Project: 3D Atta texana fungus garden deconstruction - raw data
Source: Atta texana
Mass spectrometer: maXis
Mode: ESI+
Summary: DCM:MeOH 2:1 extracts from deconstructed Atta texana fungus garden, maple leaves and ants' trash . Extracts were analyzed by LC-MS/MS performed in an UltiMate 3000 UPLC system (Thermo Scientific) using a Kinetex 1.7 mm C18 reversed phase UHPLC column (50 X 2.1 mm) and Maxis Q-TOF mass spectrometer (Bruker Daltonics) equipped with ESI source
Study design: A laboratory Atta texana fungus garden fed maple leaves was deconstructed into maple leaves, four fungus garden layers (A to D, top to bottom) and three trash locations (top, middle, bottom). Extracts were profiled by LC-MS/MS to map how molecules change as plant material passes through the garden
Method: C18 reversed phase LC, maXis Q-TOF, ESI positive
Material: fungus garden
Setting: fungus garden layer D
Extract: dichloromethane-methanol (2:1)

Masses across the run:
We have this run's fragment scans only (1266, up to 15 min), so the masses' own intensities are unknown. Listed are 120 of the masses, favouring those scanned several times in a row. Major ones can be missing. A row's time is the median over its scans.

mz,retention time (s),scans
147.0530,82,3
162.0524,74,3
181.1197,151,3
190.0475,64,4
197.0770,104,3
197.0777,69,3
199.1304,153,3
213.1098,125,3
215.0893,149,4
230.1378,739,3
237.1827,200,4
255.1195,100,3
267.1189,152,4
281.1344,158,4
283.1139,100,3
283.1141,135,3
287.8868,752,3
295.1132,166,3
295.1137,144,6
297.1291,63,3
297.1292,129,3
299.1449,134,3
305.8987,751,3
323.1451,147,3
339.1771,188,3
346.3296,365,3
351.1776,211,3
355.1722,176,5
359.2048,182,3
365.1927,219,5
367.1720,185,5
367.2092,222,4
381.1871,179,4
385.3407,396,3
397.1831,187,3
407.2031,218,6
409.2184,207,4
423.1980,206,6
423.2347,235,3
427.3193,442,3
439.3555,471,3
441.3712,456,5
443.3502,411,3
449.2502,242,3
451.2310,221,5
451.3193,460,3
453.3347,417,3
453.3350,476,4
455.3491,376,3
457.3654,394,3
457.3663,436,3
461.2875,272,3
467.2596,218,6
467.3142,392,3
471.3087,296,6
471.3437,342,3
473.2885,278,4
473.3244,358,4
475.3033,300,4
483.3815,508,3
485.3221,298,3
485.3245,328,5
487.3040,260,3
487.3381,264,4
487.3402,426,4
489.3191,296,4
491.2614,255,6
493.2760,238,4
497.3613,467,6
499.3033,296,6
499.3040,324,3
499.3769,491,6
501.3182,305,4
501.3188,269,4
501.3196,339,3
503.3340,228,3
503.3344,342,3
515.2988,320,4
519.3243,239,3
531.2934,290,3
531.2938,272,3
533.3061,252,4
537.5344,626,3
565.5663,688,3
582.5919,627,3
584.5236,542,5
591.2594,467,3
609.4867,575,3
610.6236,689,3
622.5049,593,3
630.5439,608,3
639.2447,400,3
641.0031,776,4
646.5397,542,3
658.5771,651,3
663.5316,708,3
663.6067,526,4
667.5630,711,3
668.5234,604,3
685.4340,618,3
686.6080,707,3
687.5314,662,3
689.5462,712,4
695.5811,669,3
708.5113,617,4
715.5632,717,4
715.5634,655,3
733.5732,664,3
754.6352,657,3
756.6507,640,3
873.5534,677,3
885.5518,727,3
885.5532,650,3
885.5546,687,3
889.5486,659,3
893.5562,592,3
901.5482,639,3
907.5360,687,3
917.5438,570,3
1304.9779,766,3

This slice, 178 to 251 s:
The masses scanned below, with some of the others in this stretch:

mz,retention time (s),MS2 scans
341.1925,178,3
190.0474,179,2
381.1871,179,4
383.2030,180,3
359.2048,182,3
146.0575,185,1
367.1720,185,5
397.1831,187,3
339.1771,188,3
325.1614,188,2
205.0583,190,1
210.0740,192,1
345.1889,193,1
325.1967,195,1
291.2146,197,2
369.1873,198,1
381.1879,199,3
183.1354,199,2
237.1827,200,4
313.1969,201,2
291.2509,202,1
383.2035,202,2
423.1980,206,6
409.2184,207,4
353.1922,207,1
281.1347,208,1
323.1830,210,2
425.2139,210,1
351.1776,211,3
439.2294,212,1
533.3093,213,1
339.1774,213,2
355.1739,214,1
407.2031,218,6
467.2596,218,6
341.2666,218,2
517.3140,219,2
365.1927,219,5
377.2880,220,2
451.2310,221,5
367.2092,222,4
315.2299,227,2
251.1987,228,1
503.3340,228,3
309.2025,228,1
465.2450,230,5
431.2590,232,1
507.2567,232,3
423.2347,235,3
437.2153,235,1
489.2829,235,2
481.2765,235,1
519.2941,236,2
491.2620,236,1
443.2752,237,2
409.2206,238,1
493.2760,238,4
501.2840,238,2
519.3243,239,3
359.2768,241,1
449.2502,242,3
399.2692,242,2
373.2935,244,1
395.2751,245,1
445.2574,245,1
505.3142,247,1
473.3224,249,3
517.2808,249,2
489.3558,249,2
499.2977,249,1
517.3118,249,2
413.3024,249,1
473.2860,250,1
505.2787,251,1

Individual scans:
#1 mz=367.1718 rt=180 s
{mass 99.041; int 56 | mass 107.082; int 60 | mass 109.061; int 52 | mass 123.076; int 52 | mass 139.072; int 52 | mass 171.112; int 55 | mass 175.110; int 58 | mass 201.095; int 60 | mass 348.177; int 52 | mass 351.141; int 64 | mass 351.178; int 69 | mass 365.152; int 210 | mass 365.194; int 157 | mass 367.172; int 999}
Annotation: Ion formula probably C17H28NaO7+. This scan alone may not settle the call.

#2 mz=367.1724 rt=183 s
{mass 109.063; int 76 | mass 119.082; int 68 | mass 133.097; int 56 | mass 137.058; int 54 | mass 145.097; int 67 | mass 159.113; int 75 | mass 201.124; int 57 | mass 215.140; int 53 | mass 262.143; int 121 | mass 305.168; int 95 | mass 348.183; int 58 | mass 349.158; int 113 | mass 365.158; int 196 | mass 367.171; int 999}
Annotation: Small ions: 119.082 C4H11N2O2+.

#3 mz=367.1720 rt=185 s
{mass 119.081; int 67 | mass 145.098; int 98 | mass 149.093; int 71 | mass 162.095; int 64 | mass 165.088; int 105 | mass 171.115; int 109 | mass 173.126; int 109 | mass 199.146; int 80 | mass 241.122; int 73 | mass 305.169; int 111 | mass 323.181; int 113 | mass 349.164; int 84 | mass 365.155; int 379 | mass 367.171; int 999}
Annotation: Ion formula probably C17H28NaO7+. This scan alone may not settle the call.

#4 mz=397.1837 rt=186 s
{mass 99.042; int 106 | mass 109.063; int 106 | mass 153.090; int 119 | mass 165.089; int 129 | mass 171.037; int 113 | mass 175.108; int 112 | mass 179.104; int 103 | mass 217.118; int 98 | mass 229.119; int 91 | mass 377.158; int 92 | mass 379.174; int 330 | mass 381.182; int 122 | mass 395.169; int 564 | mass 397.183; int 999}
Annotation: Ion formula probably C19H26N4NaO4+. Confidence 0.58.
Chance of each structure for C19H26N4O4 [M+Na]+: 0.20 CCC1(C)NC(=O)N(CC(=O)NCC(=O)Nc2c(C)cc(C)cc2C)C1=O | 0.80 other
Fragment ions: 397.183 C19H26N4NaO4+ (precursor) | 379.174 C19H24N4NaO3+ loss of H2O | 217.118 C9H17N2O4+ | 179.104 C9H16NaO2+ | 171.037 C4H8N2NaO4+ | 165.089 C8H14NaO2+ | 153.090 C7H11N3O+• | 109.063 C5H10NaO+ | 99.042 C3H8NaO2+

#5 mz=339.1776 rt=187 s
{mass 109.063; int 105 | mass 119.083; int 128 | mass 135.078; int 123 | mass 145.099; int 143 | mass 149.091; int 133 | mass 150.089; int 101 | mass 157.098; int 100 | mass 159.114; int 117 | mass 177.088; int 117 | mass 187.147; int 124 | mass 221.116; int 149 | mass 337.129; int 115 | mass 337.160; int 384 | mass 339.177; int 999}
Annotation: Ion formula probably C16H28NaO6+. Confidence 0.60.
Fragment ions: 339.177 C16H28NaO6+ (precursor) | 221.116 C13H17O3+ | 177.088 C9H14NaO2+ | 135.078 C7H12NaO+ | 109.063 C5H10NaO+

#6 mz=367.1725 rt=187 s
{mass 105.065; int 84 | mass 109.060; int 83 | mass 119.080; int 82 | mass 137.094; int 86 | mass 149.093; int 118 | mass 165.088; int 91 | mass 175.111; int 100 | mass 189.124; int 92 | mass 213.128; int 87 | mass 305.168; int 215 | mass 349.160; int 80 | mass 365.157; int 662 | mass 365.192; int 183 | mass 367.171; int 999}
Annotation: Small ions: 105.065 C3H9N2O2+. Tentative formulas, best first: C15H23N6O5+, score 0.11.

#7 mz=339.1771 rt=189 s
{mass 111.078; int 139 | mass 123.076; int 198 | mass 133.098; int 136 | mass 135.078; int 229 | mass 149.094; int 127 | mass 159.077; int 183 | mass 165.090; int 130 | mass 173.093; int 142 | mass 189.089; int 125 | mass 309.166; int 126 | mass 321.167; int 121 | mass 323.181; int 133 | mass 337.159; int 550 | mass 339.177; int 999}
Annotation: Ion formula probably C16H28NaO6+. This scan alone may not settle the call. Confidence 0.77.
Fragment ions: 339.177 C16H28NaO6+ (precursor) | 321.167 C16H26NaO5+ loss of H2O | 309.166 C15H26NaO5+ loss of CH2O | 189.089 C10H14NaO2+ | 173.093 C10H14NaO+ | 165.090 C10H13O2+ | 159.077 C9H12NaO+ | 149.094 C8H14NaO+ | 135.078 C7H12NaO+ | 111.078 C5H12NaO+

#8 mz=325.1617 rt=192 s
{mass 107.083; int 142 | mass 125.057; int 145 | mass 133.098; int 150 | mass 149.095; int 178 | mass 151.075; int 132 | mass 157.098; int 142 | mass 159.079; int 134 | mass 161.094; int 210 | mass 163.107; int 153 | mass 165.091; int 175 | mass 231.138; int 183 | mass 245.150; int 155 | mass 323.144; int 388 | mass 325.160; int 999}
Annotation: Ion formula probably C15H26NaO6+. This scan alone may not settle the call. Confidence 0.81.
Fragment ions: 325.160 C15H26NaO6+ (precursor) | 231.138 C15H19O2+ | 165.091 C10H13O2+ | 161.094 C9H14NaO+ | 151.075 C9H11O2+ | 125.057 C5H10NaO2+

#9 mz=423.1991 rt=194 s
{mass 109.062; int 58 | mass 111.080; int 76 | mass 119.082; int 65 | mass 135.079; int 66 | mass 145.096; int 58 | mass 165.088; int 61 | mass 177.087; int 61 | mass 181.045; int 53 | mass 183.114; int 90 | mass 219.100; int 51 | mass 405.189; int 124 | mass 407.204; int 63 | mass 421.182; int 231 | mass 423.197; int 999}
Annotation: Ion formula probably C20H32NaO8+. This scan alone may not settle the call.

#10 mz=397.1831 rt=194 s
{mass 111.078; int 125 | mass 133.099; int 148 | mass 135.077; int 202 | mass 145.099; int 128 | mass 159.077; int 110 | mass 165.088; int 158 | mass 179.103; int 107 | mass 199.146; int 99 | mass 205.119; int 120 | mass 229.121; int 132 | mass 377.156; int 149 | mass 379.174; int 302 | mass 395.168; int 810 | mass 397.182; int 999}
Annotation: Ion formula probably C18H30NaO8+.

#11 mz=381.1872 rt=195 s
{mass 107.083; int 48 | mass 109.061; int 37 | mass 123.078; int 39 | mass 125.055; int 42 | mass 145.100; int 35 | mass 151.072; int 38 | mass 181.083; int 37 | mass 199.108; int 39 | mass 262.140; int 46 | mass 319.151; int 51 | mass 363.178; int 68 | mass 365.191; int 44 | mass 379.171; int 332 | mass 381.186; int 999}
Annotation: Ion formula probably C18H30NaO7+. This scan alone may not settle the call.

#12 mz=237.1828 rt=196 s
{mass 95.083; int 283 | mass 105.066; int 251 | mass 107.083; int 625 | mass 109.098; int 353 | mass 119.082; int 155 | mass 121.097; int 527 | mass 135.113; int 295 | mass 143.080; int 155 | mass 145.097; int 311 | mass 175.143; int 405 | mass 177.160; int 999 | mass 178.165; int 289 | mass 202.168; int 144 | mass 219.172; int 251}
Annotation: Precursor loses H2O to 219.172. Small ions: 119.082 C4H11N2O2+.

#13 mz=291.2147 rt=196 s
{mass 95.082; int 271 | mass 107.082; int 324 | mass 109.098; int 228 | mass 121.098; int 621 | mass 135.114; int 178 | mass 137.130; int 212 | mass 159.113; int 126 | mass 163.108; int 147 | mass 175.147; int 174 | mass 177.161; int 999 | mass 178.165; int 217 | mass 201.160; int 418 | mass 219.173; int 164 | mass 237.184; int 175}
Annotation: Precursor loses 3 H2O to 237.184.

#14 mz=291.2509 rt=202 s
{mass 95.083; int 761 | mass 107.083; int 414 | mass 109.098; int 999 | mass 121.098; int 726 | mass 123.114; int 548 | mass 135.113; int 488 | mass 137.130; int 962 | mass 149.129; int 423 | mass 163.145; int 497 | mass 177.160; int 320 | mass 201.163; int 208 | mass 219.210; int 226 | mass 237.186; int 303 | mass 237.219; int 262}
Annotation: Precursor loses 3 H2O to 237.219.

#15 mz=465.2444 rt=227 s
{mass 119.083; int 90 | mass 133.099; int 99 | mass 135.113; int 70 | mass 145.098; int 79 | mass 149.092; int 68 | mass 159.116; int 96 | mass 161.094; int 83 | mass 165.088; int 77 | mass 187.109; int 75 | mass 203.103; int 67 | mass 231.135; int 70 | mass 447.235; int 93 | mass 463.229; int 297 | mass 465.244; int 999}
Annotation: Ion formula probably C23H38NaO8+. This scan alone may not settle the call. Confidence 0.81.
Fragment ions: 465.244 C23H38NaO8+ (precursor) | 447.235 C23H36NaO7+ loss of H2O | 231.135 C13H20NaO2+ | 203.103 C11H16NaO2+ | 187.109 C11H16NaO+ | 165.088 C8H14NaO2+ | 161.094 C9H14NaO+ | 159.116 C12H15+

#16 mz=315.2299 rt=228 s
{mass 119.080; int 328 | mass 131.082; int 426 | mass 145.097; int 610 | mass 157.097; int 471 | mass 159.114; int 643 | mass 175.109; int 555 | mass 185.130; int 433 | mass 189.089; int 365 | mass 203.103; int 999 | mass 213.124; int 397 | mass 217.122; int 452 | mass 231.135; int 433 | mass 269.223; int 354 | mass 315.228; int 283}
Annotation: The ion is C21H31O2+. This scan alone may not settle the call. Some main peaks are unassigned, so the spectrum may be mixed.

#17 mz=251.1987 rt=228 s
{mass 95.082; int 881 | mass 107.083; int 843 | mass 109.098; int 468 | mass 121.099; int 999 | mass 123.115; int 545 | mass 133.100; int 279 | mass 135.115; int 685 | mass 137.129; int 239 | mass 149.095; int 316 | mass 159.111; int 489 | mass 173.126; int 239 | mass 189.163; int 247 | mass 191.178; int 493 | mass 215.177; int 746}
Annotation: The ion is C16H27O2+. This scan alone may not settle the call. Some main peaks are unassigned, so the spectrum may be mixed.

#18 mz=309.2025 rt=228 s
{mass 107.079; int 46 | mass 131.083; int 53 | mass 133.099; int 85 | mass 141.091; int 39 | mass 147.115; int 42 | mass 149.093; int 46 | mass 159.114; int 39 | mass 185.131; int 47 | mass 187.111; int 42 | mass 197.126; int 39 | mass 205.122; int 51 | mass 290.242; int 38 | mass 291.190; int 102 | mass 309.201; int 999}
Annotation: No annotation.

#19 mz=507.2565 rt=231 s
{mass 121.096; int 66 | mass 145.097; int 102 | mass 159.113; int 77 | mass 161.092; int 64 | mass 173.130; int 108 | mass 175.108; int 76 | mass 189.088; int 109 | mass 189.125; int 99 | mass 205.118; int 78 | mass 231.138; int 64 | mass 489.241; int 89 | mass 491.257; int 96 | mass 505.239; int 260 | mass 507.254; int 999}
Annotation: Small ions: 161.092 C6H13N2O3+.

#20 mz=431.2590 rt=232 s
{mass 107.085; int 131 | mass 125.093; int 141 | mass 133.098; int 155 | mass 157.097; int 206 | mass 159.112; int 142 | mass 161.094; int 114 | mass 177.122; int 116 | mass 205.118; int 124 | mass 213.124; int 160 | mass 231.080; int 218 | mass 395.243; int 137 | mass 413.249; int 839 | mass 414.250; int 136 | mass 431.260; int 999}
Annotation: Likely formula C20H40O8 ([M+Na]+, ion C20H40NaO8+). This scan alone may not settle the call. Confidence 0.73.
Fragment ions: 431.260 C20H40NaO8+ (precursor) | 413.249 C20H38NaO7+ loss of H2O | 125.093 C6H14NaO+ | 107.085 C8H11+

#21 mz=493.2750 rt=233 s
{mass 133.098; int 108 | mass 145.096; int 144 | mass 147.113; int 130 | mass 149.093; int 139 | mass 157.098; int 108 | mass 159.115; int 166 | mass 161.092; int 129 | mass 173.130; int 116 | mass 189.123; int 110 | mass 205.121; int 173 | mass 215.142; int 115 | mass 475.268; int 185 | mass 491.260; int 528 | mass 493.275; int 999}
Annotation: Ion formula probably C25H42NaO8+. This scan alone may not settle the call. Confidence 0.88.
Fragment ions: 493.275 C25H42NaO8+ (precursor) | 475.268 C25H40NaO7+ loss of H2O | 215.142 C15H19O+ | 205.121 C13H17O2+ | 149.093 C8H14NaO+

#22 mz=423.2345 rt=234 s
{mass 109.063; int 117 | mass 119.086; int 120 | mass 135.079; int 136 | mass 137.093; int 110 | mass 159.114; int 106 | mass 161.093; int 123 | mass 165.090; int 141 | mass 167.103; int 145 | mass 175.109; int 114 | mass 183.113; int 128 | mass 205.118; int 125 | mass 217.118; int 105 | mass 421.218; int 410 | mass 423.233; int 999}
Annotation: Ion formula probably C21H36NaO7+. Confidence 0.58.
Fragment ions: 423.233 C21H36NaO7+ (precursor) | 175.109 C10H16NaO+ | 161.093 C9H14NaO+ | 137.093 C7H14NaO+ | 135.079 C7H12NaO+ | 119.086 C9H11+ | 109.063 C5H10NaO+

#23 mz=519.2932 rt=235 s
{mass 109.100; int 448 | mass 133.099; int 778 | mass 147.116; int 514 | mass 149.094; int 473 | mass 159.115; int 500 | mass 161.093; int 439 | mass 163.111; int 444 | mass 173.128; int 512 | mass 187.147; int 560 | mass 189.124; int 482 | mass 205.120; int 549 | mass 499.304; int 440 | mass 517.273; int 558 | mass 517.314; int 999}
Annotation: Ion formula probably C27H44NaO8+. Confidence 0.58.
Fragment ions: 205.120 C11H18NaO2+ | 163.111 C11H15O+ | 161.093 C9H14NaO+ | 149.094 C8H14NaO+ | 147.116 C11H15+ | 109.100 C8H13+

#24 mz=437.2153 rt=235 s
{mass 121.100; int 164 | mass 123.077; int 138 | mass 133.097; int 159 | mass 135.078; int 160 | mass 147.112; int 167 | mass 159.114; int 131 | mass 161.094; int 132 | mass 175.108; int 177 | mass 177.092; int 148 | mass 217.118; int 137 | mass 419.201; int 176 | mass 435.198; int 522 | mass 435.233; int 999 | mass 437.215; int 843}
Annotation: Ion formula probably C23H33O8+. This scan alone may not settle the call.

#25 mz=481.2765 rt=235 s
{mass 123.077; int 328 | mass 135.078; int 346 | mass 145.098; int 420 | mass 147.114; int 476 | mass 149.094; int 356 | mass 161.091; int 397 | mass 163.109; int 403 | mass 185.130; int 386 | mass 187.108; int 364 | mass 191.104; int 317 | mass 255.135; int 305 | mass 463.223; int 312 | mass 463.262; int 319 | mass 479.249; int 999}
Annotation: Ion formula probably C24H42NaO8+. Another ion of the same compound would help confirm this. Confidence 0.66.
Fragment ions: 191.104 C10H16NaO2+ | 163.109 C9H16NaO+ | 149.094 C8H14NaO+ | 135.078 C7H12NaO+ | 123.077 C6H12NaO+

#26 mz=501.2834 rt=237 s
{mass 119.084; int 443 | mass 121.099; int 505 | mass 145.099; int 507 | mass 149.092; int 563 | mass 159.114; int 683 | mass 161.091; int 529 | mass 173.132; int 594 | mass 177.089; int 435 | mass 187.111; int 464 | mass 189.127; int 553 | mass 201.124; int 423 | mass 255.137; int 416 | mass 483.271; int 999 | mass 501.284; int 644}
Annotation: Ion formula probably C29H41O7+. Another ion of the same compound would help confirm this. Some main peaks are unassigned, so the spectrum may be mixed.

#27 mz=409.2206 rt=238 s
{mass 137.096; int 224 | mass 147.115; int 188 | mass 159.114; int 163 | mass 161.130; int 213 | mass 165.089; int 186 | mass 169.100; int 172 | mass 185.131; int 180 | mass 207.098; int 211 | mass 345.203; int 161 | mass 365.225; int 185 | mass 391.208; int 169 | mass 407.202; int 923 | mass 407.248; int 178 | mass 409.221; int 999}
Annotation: Ion formula probably C22H33O7+. This scan alone may not settle the call. Some main peaks are unassigned, so the spectrum may be mixed.

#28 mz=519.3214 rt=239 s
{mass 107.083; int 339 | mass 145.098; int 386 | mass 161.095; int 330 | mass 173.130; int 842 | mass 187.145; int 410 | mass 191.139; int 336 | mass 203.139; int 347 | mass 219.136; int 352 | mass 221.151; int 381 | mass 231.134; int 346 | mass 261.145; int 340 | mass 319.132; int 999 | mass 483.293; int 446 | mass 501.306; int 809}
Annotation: No annotation.

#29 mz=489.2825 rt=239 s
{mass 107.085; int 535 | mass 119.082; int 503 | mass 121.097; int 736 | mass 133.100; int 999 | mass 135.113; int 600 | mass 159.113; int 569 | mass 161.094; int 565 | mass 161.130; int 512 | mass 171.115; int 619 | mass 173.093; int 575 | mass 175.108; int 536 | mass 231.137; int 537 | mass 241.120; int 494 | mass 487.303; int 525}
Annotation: Ion formula probably C26H42NaO7+. Confidence 0.84.
Chance of each structure for C26H42O7 [M+Na]+: 0.15 Virescenoside Q, C=CC1(C)CCC2C(=CCC3C(C)(COC4OC(CO)C(O)C(O)C4O)C(O)CCC23C)C1 | 0.85 other
Fragment ions: 241.120 C14H18NaO2+ | 231.137 C15H19O2+ | 173.093 C10H14NaO+ | 161.094 C9H14NaO+ | 107.085 C8H11+

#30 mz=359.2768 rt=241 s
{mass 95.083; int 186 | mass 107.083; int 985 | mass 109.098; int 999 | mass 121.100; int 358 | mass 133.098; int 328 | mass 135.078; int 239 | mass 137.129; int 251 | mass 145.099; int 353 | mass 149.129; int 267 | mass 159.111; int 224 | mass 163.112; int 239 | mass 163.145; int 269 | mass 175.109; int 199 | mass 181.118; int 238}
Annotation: The ion is C20H39O5+. This scan alone may not settle the call. Some main peaks are unassigned, so the spectrum may be mixed.

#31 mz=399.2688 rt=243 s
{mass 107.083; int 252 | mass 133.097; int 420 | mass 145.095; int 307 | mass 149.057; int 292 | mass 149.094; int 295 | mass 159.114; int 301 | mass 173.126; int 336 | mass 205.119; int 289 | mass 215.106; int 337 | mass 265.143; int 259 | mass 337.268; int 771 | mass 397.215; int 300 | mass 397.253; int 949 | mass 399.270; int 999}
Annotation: Ion formula probably C20H40NaO6+. This scan alone may not settle the call.

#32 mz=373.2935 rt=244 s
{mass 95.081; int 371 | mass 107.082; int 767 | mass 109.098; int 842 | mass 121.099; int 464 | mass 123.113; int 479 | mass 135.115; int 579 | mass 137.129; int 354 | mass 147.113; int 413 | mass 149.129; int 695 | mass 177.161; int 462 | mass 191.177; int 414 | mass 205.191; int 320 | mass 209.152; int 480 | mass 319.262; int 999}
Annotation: Ion formula probably C21H41O5+. This scan alone may not settle the call. Some main peaks are unassigned, so the spectrum may be mixed.

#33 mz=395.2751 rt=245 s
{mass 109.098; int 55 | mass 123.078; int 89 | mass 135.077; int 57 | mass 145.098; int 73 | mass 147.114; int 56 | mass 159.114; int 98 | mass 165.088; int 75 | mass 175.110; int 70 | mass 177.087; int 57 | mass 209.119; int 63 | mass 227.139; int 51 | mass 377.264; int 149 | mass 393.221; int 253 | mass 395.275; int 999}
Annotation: The ion is C21H40NaO5+. Another ion of the same compound would help confirm this.

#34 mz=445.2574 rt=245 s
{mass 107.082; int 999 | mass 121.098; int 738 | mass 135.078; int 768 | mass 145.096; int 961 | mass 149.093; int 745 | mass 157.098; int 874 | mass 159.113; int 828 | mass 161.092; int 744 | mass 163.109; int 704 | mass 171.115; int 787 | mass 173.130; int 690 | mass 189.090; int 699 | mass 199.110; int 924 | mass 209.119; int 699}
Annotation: Ion formula probably C26H37O6+. Some main peaks are unassigned, so the spectrum may be mixed.

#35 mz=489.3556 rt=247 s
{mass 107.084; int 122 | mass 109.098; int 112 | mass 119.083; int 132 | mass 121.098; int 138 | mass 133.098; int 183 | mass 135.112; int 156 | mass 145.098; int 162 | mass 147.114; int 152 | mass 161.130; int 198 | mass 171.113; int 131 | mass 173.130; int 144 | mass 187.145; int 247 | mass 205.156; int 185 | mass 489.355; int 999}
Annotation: The ion is C30H49O5+. This scan alone may not settle the call. Some main peaks are unassigned, so the spectrum may be mixed.

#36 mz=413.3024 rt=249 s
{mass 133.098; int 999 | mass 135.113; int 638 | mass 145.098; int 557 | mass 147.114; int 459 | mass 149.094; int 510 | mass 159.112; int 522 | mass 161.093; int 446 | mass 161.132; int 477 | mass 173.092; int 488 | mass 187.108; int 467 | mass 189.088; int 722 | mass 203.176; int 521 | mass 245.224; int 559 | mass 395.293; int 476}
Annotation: The ion is C27H41O3+. This scan alone may not settle the call. Some main peaks are unassigned, so the spectrum may be mixed.

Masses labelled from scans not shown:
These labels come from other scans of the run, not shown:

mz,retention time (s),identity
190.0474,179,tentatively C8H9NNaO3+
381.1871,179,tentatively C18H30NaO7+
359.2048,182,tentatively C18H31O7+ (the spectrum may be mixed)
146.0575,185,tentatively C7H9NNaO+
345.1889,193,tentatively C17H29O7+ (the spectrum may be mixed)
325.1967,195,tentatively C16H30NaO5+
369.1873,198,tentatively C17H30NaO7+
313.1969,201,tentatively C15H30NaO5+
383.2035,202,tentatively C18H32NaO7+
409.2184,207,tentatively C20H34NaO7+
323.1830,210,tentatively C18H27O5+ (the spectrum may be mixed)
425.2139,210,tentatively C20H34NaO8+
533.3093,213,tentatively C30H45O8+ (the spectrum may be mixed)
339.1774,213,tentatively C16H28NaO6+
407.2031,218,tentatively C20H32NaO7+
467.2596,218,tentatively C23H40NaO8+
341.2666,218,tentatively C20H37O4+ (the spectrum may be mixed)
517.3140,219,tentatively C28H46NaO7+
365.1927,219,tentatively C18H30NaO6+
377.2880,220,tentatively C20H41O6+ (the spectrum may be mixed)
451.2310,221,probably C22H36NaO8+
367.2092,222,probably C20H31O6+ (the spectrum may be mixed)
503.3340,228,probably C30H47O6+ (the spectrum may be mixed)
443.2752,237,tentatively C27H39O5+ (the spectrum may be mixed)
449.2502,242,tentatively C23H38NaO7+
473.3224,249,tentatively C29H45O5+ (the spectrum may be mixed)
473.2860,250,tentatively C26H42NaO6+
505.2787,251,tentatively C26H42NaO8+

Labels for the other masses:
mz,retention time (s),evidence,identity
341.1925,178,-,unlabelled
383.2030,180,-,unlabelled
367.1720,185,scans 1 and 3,tentatively C17H28NaO7+
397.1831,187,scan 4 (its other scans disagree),tentatively C19H26N4NaO4+
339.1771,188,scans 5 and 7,tentatively C16H28NaO6+
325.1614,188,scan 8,tentatively C15H26NaO6+
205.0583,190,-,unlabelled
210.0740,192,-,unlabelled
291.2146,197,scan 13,unlabelled
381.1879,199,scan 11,tentatively C18H30NaO7+
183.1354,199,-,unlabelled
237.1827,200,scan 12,unlabelled
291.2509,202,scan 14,unlabelled
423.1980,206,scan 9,tentatively C20H32NaO8+
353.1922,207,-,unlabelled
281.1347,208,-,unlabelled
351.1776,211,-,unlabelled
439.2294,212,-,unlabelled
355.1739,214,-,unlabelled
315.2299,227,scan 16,probably C21H31O2+ (the spectrum may be mixed)
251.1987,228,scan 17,probably C16H27O2+ (the spectrum may be mixed)
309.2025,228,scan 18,unlabelled
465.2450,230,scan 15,tentatively C23H38NaO8+
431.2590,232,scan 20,probably C20H40O8 [M+Na]+
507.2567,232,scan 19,unlabelled
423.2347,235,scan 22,tentatively C21H36NaO7+
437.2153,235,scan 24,tentatively C23H33O8+
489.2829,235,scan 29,tentatively C26H42NaO7+
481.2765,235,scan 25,tentatively C24H42NaO8+
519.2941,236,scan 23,tentatively C27H44NaO8+
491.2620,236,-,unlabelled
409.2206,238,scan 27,tentatively C22H33O7+ (the spectrum may be mixed)
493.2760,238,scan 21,tentatively C25H42NaO8+
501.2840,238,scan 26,tentatively C29H41O7+ (the spectrum may be mixed)
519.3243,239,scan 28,unlabelled
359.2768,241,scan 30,probably C20H39O5+ (the spectrum may be mixed)
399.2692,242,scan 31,tentatively C20H40NaO6+
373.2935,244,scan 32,tentatively C21H41O5+ (the spectrum may be mixed)
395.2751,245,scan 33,probably C21H40NaO5+
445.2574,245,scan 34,tentatively C26H37O6+ (the spectrum may be mixed)
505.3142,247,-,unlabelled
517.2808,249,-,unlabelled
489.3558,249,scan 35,probably C30H49O5+ (the spectrum may be mixed)
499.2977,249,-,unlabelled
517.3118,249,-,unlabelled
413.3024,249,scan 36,probably C27H41O3+ (the spectrum may be mixed)